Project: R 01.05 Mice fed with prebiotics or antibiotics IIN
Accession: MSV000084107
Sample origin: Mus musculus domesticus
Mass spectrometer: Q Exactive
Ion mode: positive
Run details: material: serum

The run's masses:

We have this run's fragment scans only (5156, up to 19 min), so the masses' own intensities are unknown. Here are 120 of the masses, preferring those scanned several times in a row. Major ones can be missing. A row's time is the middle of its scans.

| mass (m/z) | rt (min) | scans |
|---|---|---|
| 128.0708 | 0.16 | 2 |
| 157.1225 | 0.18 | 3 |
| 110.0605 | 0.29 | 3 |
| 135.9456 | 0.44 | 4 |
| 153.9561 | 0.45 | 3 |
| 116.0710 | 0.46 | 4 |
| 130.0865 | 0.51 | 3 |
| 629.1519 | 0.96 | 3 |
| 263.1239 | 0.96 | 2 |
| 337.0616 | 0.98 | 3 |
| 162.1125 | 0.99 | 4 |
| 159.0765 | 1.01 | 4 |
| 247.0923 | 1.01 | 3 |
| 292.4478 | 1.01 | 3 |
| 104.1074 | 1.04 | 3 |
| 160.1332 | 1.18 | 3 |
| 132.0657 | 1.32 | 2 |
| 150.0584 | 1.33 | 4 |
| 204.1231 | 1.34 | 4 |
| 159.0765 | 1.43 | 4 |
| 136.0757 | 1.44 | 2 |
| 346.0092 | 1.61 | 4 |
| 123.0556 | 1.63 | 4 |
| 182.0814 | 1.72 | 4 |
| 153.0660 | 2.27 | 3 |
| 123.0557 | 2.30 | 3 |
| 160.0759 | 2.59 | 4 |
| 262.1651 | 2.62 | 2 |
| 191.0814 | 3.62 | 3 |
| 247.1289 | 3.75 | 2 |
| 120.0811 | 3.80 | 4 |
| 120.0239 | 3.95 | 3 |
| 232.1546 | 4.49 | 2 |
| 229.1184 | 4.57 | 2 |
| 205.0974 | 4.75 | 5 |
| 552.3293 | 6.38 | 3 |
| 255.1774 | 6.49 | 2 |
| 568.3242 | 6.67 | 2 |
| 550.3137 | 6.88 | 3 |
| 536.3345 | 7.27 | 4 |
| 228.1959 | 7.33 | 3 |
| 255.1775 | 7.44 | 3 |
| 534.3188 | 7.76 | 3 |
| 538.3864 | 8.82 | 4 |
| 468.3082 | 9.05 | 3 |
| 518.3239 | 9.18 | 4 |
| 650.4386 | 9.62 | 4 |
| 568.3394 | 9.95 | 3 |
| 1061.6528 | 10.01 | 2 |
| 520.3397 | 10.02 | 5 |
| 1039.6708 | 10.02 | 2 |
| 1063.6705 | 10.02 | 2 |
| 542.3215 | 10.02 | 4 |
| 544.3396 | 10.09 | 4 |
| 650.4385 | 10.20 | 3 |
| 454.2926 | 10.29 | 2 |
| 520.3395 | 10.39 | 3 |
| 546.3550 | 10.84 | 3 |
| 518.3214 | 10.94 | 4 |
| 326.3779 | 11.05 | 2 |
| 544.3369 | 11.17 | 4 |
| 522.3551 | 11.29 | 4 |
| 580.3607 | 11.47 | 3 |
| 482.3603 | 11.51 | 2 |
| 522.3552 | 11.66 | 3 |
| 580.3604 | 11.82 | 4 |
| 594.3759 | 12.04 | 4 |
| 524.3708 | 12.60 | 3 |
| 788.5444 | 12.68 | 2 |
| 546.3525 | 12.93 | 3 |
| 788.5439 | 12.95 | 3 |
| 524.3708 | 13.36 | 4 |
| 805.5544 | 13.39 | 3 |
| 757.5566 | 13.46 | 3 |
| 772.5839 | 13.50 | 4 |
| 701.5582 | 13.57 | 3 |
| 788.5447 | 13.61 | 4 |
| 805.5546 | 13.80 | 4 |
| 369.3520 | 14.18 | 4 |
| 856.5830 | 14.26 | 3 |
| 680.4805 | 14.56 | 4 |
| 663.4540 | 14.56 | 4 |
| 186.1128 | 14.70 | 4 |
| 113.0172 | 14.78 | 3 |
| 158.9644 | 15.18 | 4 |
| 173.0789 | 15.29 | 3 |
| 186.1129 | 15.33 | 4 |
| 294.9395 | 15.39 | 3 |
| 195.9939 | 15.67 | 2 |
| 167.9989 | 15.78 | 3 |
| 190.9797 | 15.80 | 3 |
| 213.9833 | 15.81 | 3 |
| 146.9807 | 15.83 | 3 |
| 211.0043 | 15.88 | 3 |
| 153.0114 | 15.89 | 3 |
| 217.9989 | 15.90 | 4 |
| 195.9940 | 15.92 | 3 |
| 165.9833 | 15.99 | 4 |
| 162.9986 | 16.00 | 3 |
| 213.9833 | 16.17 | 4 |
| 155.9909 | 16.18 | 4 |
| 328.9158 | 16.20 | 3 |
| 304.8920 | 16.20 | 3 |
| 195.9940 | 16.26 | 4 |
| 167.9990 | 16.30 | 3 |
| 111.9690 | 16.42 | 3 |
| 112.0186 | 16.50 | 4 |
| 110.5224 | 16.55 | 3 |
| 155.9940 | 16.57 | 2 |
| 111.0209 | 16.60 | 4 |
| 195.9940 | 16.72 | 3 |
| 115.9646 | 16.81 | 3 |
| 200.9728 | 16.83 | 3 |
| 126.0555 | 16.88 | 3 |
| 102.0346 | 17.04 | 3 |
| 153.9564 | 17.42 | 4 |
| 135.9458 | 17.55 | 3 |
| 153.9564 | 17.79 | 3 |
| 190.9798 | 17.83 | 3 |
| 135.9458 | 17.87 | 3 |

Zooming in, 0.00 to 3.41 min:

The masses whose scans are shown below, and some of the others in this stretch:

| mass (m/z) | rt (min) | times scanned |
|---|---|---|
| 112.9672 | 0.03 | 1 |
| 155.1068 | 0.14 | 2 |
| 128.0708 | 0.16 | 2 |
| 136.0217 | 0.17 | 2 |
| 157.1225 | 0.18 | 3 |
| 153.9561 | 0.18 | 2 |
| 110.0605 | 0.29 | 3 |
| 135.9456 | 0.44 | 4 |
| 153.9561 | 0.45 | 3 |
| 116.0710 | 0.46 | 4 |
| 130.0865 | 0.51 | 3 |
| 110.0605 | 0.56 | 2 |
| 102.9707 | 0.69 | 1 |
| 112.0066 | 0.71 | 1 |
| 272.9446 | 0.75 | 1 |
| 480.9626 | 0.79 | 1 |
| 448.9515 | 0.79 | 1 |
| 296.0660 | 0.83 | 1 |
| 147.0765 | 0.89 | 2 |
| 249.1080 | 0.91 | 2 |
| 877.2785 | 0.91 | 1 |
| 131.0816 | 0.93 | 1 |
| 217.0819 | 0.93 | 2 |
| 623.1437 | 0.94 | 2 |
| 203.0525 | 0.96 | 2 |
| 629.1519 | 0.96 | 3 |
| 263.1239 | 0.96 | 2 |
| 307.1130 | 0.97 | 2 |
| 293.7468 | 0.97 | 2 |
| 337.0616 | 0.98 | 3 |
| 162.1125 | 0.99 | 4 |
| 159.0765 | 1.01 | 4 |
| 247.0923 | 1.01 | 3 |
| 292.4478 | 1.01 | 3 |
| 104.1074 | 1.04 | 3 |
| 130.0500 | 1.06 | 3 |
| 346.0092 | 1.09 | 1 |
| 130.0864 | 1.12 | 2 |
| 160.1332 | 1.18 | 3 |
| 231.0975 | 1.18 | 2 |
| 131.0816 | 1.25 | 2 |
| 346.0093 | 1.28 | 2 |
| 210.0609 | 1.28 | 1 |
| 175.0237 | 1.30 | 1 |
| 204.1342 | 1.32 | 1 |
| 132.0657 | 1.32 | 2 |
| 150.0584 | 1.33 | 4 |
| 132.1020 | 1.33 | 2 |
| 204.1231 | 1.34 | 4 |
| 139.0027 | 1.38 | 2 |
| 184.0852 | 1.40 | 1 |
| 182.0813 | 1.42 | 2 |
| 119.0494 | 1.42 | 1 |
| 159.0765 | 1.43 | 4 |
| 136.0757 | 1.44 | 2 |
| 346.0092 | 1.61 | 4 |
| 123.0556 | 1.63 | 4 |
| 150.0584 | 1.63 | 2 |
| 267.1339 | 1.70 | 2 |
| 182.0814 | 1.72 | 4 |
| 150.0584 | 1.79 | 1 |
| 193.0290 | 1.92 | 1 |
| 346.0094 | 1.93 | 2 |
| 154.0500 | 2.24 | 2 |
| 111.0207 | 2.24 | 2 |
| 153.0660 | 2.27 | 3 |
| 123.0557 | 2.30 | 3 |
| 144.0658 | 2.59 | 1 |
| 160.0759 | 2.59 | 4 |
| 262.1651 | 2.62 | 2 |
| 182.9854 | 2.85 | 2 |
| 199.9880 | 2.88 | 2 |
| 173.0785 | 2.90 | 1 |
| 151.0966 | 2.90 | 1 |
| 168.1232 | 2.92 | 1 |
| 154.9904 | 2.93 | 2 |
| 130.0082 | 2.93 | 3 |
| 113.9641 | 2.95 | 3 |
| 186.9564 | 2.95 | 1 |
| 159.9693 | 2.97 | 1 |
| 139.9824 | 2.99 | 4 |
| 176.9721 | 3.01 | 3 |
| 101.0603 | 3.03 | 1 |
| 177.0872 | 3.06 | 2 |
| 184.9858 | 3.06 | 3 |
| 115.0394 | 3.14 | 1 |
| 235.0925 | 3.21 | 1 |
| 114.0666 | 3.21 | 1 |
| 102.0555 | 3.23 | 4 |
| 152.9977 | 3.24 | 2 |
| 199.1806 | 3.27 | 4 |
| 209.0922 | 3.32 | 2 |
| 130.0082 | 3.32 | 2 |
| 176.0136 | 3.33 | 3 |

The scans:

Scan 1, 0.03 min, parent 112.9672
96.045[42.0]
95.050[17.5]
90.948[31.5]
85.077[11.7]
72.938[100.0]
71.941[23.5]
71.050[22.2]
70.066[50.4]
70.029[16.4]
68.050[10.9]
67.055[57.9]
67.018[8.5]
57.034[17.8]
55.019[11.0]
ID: No confident formula. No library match.

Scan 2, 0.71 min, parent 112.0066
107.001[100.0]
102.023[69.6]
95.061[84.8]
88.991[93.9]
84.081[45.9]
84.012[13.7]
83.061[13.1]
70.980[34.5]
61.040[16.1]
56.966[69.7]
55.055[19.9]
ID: Reads as calcium adduct ion (CaC3H6NO+).

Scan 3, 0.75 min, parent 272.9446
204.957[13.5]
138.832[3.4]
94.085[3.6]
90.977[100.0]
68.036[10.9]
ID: Reads as inorganic or metal-containing ion.

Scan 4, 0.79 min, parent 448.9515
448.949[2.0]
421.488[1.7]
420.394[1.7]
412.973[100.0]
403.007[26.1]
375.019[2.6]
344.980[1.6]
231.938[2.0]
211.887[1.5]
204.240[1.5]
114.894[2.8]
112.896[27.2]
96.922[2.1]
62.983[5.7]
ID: Reads as inorganic or metal-containing ion.

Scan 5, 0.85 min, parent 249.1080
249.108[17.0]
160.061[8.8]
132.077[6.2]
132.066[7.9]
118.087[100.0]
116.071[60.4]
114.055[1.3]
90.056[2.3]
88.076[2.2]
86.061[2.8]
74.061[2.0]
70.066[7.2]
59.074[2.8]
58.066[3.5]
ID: Tentatively 2-[2-[bis(carboxymethyl)amino]ethyl-methylamino]acetic acid, CN(CCN(CC(=O)O)CC(=O)O)CC(=O)O (C9H16N2O6, [M+H]+). Likely class: Carboxylic acids and derivatives.
Candidates for C9H16N2O6 [M+H]+, with the chance of each:
2-[2-[bis(carboxymethyl)amino]ethyl-methylamino]acetic acid, CN(CCN(CC(=O)O)CC(=O)O)CC(=O)O: 0.62
CC(NCCN(CC(=O)O)CC(=O)O)C(=O)O (in silico): 0.03
other: 0.35
Annotated peaks:
m/z 70.066 C4H8N+
m/z 116.071 C5H10NO2+
m/z 118.087 C5H12NO2+
m/z 132.066 C5H10NO3+
m/z 160.061 C6H10NO4+
m/z 249.108 precursor

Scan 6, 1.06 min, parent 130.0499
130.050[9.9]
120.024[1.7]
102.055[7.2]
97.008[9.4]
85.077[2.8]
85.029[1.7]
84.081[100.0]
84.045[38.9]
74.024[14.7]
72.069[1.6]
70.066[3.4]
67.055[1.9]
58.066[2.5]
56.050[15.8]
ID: Ion formula C5H8NO3+; adduct and structure open.

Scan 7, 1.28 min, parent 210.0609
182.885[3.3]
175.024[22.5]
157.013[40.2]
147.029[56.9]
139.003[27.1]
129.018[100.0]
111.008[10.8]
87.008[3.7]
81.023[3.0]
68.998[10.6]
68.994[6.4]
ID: C6H8O7, seen as [M+NH4]+. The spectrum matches Citric acid, O=C(O)CC(O)(CC(=O)O)C(=O)O (MSI level 2). (Organic acids and derivatives > Carboxylic acids and derivatives).
Annotated peaks:
m/z 68.998 C3HO2+
m/z 87.008 C3H3O3+
m/z 111.008 C5H3O3+
m/z 129.018 C5H5O4+
m/z 147.029 C5H7O5+
m/z 157.013 C6H5O5+
m/z 175.024 C6H7O6+

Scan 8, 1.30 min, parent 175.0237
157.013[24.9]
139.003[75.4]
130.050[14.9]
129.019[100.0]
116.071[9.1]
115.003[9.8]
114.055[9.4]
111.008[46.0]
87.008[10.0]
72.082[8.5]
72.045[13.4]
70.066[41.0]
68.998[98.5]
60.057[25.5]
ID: Elutes with scan 7, and together they fit one molecule, C6H8O7, as [M+NH4]+ there and [M+H-H2O]+ here. Without that clue: Neutral losses: H2O to 157.013, 2 H2O to 139.003, CH2O2 to 129.019, CH2O2 + H2O to 111.008. Fragments with one fitting formula: 115.003 C4H3O4+, 111.008 C5H3O3+, 87.008 C3H3O3+. No confident formula. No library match.

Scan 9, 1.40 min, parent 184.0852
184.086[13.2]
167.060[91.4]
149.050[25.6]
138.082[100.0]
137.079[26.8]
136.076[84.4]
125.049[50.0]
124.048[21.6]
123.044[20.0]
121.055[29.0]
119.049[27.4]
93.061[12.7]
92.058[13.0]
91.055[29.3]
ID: Neutral losses: NH3 to 167.060, H2O + NH3 to 149.050. Fragments with one fitting formula: 91.055 C7H7+. Commonly read as 91.055 (benzyl or tropylium), though other structures fit. No confident formula. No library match.

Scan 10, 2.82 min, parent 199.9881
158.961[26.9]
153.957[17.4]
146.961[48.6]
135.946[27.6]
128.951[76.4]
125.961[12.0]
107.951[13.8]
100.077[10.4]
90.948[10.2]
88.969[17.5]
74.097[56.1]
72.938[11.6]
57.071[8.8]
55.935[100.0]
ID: Reads as inorganic or metal-containing ion.

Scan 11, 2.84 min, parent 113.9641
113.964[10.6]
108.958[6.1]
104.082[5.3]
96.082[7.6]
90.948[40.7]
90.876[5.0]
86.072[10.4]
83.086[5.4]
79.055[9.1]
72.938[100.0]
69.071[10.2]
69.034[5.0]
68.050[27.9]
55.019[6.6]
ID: Reads as iron adduct ion (FeC2H4NO+).

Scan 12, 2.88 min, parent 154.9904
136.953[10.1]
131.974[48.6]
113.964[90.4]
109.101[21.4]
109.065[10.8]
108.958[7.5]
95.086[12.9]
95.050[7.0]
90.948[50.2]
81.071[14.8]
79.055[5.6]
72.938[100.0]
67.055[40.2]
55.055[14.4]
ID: Reads as iron adduct ion (FeC4H7N2O+).

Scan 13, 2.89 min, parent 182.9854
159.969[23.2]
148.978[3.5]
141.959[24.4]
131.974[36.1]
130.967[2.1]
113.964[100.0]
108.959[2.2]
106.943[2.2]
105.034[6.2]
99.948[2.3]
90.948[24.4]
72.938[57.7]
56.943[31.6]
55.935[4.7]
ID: Reads as inorganic or metal-containing ion.

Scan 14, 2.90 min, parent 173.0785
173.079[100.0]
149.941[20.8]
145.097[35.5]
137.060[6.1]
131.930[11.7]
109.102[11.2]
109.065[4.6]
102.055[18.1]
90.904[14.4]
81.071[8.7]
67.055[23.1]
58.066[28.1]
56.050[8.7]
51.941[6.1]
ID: Ion formula C6H14NaO4+; adduct and structure open. This ion alone may not settle the call. Some main peaks are unassigned, so the spectrum may be mixed.

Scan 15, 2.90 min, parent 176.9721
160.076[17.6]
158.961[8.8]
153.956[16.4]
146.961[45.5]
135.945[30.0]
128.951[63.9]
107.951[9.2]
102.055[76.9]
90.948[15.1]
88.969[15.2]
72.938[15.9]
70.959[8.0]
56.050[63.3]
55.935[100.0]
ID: Reads as iron adduct ion (FeC3H7NO4+). A better scan would help confirm this.

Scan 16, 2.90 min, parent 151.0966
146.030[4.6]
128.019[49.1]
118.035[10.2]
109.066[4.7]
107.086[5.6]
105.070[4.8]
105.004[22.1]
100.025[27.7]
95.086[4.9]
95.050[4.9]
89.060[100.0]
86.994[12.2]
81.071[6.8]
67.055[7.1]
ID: Likely Triethylene glycol, OCCOCCOCCO (C6H14O4, [M+H]+). Some main peaks are unassigned, so the spectrum may be mixed.

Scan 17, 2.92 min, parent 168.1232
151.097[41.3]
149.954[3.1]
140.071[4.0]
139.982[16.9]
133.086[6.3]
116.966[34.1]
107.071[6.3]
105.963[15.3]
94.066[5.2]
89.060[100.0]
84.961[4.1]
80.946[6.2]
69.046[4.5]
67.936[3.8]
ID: Elutes with scan 16, and together they fit one molecule, C6H14O4, as [M+H]+ there and [M+NH4]+ here. Likely Triethylene glycol, OCCOCCOCCO (C6H14O4, [M+NH4]+). Likely class: Organooxygen compounds.
Candidates for C6H14O4 [M+NH4]+, with the chance of each:
Triethylene glycol, OCCOCCOCCO: 0.81
other: 0.19
Annotated peaks:
m/z 89.060 C4H9O2+ (piece *CCOCCO)
m/z 107.071 C4H11O3+ (piece *OCCOCCO)
m/z 133.086 C6H13O3+
m/z 151.097 C6H15O4+

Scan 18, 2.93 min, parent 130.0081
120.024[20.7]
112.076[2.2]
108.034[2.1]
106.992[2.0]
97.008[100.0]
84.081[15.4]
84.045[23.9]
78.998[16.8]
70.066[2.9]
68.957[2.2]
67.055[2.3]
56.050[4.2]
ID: Reads as aluminium adduct ion (AlC3H5NO3+).

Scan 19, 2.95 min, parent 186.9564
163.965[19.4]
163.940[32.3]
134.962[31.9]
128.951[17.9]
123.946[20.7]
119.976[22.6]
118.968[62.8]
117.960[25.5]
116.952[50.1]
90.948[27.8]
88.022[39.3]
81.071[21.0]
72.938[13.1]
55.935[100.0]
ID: Reads as inorganic or metal-containing ion.

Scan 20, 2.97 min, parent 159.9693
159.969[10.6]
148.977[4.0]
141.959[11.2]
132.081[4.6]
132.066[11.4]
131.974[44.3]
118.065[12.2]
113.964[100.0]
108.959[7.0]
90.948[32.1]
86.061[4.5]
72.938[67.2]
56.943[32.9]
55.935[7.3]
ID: Reads as inorganic or metal-containing ion.

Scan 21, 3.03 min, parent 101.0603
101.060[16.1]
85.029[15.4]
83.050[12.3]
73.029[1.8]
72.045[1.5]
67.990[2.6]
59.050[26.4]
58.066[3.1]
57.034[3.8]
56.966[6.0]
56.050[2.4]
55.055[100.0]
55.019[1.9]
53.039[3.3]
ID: Likely formula C5H8O2 ([M+H]+, ion C5H9O2+). Likely class: Lactones.
Candidates for C5H8O2 [M+H]+, with the chance of each:
5-valerolactone, O=C1CCCCO1: 0.38
2(3H)-Furanone, dihydro-3-methyl-, (R)-, CC1CCOC1=O: 0.07
Acetylacetone, CC(=O)CC(C)=O: 0.06
CCC(=O)C(C)=O: 0.06
Gamma-Valerolactone, CC1CCC(=O)O1: 0.05
other: 0.38
Annotated peaks:
m/z 55.055 C4H7+
m/z 59.050 C3H7O+
m/z 83.050 C5H7O+
m/z 85.029 C4H5O2+
m/z 101.060 precursor

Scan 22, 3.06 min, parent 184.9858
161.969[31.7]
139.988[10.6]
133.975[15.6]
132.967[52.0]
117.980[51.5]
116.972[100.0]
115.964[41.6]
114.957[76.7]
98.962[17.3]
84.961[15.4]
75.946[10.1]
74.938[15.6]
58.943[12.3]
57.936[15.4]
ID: Reads as inorganic or metal-containing ion.

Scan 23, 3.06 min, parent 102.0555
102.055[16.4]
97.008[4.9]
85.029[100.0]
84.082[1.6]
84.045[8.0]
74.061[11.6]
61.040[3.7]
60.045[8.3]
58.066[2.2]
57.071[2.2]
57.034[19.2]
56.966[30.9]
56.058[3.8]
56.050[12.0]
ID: Likely formula C4H7NO2 ([M+H]+, ion C4H8NO2+).
Candidates for C4H7NO2 [M+H]+, with the chance of each:
Acetoacetamide, CC(=O)CC(N)=O: 0.27
other: 0.73
Annotated peaks:
m/z 56.050 C3H6N+
m/z 57.034 C3H5O+
m/z 60.045 C2H6NO+
m/z 74.061 C3H8NO+
m/z 84.045 C4H6NO+
m/z 85.029 C4H5O2+
m/z 102.055 precursor

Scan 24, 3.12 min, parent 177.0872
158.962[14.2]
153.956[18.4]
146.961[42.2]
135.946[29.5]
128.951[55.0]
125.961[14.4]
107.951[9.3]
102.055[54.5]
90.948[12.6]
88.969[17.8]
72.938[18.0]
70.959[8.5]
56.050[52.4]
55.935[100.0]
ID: Ion formula C6H13N2O4+; adduct and structure open. Some main peaks are unassigned, so the spectrum may be mixed.

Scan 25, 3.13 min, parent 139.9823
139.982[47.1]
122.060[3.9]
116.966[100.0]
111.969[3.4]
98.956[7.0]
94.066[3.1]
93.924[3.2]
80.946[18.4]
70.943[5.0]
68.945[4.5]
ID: Reads as inorganic or metal-containing ion.

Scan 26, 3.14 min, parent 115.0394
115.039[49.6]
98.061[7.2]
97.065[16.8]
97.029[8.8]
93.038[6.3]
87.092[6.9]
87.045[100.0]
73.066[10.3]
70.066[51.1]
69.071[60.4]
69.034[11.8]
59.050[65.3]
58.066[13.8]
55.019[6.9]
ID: Neutral losses: CO to 87.045, CH2O2 to 69.034. Fragments with one fitting formula: 97.029 C5H5O2+, 87.045 C4H7O2+, 69.034 C4H5O+, 59.050 C3H7O+, 55.019 C3H3O+. No confident formula. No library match.

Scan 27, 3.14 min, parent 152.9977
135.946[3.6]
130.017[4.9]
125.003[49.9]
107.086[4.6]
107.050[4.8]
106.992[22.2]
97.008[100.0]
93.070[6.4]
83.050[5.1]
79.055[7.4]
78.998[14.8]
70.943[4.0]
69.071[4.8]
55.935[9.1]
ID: Reads as metal adduct ion.

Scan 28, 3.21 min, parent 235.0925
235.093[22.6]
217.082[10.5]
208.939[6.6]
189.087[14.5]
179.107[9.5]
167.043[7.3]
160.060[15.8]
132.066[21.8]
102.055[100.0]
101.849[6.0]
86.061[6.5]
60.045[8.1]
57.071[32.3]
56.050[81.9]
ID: Tentatively Ethylenediaminetriacetic acid, O=C(O)CNCCN(CC(=O)O)CC(=O)O (C8H14N2O6, [M+H]+). Likely class: Carboxylic acids and derivatives.
Candidates for C8H14N2O6 [M+H]+, with the chance of each:
Ethylenediaminetriacetic acid, O=C(O)CNCCN(CC(=O)O)CC(=O)O: 0.67
other: 0.33
Annotated peaks:
m/z 56.050 C3H6N+
m/z 57.071 C4H9+
m/z 60.045 C2H6NO+
m/z 86.061 C4H8NO+
m/z 102.055 C4H8NO2+
m/z 132.066 C5H10NO3+
m/z 160.060 C6H10NO4+
m/z 189.087 C7H13N2O4+
m/z 217.082 C8H13N2O5+
m/z 235.093 precursor

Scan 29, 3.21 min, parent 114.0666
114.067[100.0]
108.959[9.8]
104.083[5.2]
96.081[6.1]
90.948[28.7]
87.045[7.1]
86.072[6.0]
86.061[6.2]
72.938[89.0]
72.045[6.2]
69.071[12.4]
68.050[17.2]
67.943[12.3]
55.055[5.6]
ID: Tentative composition C4H8N3O+.

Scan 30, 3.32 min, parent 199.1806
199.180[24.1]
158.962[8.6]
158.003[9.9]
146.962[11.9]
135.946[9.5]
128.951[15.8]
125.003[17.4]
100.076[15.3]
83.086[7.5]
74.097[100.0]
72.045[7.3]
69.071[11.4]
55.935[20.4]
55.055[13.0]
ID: Tentative composition C11H23N2O+.
Candidates for C11H22N2O [M+H]+, with the chance of each:
3-cyclohexyl-1,1-diethylurea, CCN(CC)C(=O)NC1CCCCC1: 0.35
other: 0.65
Annotated peaks:
m/z 55.055 C4H7+
m/z 69.071 C5H9+
m/z 72.045 C3H6NO+
m/z 74.097 C4H12N+
m/z 83.086 C6H11+
m/z 100.076 C5H10NO+
m/z 199.180 precursor

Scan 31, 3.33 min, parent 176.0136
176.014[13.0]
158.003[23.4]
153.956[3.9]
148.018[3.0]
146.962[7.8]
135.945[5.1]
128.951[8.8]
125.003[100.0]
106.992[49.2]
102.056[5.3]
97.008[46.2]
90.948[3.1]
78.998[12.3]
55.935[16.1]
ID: Neutral losses: H2O to 158.003. No confident formula. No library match.

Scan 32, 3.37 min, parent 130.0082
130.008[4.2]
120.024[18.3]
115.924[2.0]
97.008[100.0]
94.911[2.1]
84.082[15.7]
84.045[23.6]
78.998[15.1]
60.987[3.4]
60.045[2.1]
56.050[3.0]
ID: Reads as aluminium adduct ion (AlC3H5NO3+).

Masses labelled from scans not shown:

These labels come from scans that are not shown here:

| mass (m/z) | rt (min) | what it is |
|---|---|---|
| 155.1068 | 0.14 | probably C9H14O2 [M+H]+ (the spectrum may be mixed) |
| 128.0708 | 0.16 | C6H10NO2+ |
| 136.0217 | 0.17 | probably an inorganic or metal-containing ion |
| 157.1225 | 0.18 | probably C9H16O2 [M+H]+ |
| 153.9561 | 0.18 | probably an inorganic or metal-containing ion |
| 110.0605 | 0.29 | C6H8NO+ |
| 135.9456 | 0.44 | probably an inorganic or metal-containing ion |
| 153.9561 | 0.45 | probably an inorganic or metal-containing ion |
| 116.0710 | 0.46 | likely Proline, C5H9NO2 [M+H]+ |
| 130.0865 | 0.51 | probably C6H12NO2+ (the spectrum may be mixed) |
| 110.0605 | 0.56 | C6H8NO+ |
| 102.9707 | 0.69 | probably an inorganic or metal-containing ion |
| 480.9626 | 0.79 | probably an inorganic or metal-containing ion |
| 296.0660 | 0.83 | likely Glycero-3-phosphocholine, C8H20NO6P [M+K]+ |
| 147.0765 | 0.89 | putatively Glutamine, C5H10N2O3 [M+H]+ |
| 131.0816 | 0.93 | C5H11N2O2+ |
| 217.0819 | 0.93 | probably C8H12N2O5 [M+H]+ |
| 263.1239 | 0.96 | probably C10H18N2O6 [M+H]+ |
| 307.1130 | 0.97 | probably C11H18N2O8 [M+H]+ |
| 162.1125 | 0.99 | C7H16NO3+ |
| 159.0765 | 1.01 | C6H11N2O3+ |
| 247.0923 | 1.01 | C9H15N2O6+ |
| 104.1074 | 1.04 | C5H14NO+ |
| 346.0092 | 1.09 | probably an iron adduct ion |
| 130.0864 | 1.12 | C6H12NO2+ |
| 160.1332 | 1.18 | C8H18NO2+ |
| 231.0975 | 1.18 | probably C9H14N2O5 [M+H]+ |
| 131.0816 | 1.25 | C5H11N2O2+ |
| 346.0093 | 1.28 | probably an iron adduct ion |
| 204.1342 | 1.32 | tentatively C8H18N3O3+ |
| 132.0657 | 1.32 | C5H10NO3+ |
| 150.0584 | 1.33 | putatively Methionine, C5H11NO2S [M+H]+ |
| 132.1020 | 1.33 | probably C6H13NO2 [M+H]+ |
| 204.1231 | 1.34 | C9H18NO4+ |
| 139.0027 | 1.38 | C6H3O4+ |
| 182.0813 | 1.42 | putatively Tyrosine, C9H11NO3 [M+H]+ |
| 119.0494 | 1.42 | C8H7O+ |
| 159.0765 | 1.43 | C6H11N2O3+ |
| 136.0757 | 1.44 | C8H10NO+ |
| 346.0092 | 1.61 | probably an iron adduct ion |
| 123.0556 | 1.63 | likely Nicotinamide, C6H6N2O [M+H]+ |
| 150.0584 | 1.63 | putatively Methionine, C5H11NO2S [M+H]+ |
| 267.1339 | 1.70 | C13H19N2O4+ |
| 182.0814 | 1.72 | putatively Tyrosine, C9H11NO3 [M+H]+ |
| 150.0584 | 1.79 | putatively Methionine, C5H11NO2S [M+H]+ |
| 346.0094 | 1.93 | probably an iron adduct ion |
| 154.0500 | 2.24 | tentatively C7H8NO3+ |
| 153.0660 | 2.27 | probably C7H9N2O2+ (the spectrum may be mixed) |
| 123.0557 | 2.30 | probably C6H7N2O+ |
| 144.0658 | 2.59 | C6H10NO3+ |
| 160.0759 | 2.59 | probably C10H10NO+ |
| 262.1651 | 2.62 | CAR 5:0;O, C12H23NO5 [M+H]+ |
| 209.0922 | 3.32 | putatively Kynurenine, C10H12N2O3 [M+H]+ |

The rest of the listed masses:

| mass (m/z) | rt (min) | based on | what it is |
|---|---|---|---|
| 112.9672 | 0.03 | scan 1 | unassigned |
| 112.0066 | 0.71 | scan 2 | probably a calcium adduct ion |
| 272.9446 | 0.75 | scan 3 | probably an inorganic or metal-containing ion |
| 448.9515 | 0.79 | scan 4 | probably an inorganic or metal-containing ion |
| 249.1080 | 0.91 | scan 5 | tentatively 2-[2-[bis(carboxymethyl)amino]ethyl-methylamino]acetic acid, C9H16N2O6 [M+H]+, usually a lab contaminant |
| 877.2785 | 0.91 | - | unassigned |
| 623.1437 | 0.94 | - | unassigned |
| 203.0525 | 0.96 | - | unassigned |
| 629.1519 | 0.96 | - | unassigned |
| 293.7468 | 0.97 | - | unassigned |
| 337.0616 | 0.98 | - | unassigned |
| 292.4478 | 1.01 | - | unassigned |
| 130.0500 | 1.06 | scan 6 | probably C5H8NO3+ |
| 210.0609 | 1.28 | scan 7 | putatively Citric acid, C6H8O7 [M+NH4]+ |
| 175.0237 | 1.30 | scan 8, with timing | probably [M+H-H2O]+ of the molecule that gives 210.0609 (putatively Citric acid) |
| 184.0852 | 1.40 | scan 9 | unassigned |
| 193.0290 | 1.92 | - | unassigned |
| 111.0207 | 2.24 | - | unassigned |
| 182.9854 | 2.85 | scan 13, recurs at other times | probably an inorganic or metal-containing ion (perhaps background, or a peak's tail) |
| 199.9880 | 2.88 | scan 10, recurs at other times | probably an inorganic or metal-containing ion (perhaps background, or a peak's tail) |
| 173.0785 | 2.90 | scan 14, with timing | probably [M+Na]+ of the molecule that gives 151.0966 (likely Triethylene glycol), usually a lab contaminant |
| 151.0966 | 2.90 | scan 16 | likely Triethylene glycol, C6H14O4 [M+H]+ (the spectrum may be mixed), usually a lab contaminant |
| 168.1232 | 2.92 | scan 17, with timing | probably [M+NH4]+ of the molecule that gives 151.0966 (likely Triethylene glycol), usually a lab contaminant |
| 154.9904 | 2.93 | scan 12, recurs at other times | probably an iron adduct ion (perhaps background, or a peak's tail) |
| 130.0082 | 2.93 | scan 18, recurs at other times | probably an aluminium adduct ion (perhaps background, or a peak's tail) |
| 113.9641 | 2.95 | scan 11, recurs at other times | probably an iron adduct ion (perhaps background, or a peak's tail) |
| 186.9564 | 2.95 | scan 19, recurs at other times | probably an inorganic or metal-containing ion (perhaps background, or a peak's tail) |
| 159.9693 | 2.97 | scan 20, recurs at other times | probably an inorganic or metal-containing ion (perhaps background, or a peak's tail) |
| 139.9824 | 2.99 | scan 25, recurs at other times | probably an inorganic or metal-containing ion (perhaps background, or a peak's tail) |
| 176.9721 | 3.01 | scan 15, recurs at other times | probably an iron adduct ion (perhaps background, or a peak's tail) |
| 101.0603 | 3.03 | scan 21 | probably C5H8O2 [M+H]+ |
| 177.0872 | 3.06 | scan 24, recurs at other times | probably C6H13N2O4+ (the spectrum may be mixed) (perhaps background, or a peak's tail) |
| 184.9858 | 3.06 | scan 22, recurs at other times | probably an inorganic or metal-containing ion (perhaps background, or a peak's tail) |
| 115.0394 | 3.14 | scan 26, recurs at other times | unassigned (perhaps background, or a peak's tail) |
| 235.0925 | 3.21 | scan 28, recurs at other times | tentatively Ethylenediaminetriacetic acid, C8H14N2O6 [M+H]+ (perhaps background, or a peak's tail) |
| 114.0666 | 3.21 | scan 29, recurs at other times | tentatively C4H8N3O+ (perhaps background, or a peak's tail) |
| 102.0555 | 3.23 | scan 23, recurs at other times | probably C4H7NO2 [M+H]+ (perhaps background, or a peak's tail) |
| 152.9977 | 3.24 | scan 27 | probably a metal adduct ion |
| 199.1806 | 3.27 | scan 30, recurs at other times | tentatively C11H23N2O+ (perhaps background, or a peak's tail) |
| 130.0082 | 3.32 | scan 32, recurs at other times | probably an aluminium adduct ion (perhaps background, or a peak's tail) |
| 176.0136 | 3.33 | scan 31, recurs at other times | unassigned (perhaps background, or a peak's tail) |

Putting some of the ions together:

- At 1.28 min, 2 masses probably come from one molecule, putatively Citric acid (C6H8O7): 210.0609 [M+NH4]+ and 175.0237 [M+H-H2O]+.
- At 2.90 min, 3 masses probably come from one molecule, likely Triethylene glycol (C6H14O4), usually a lab contaminant: 151.0966 [M+H]+, 173.0785 [M+Na]+ and 168.1232 [M+NH4]+.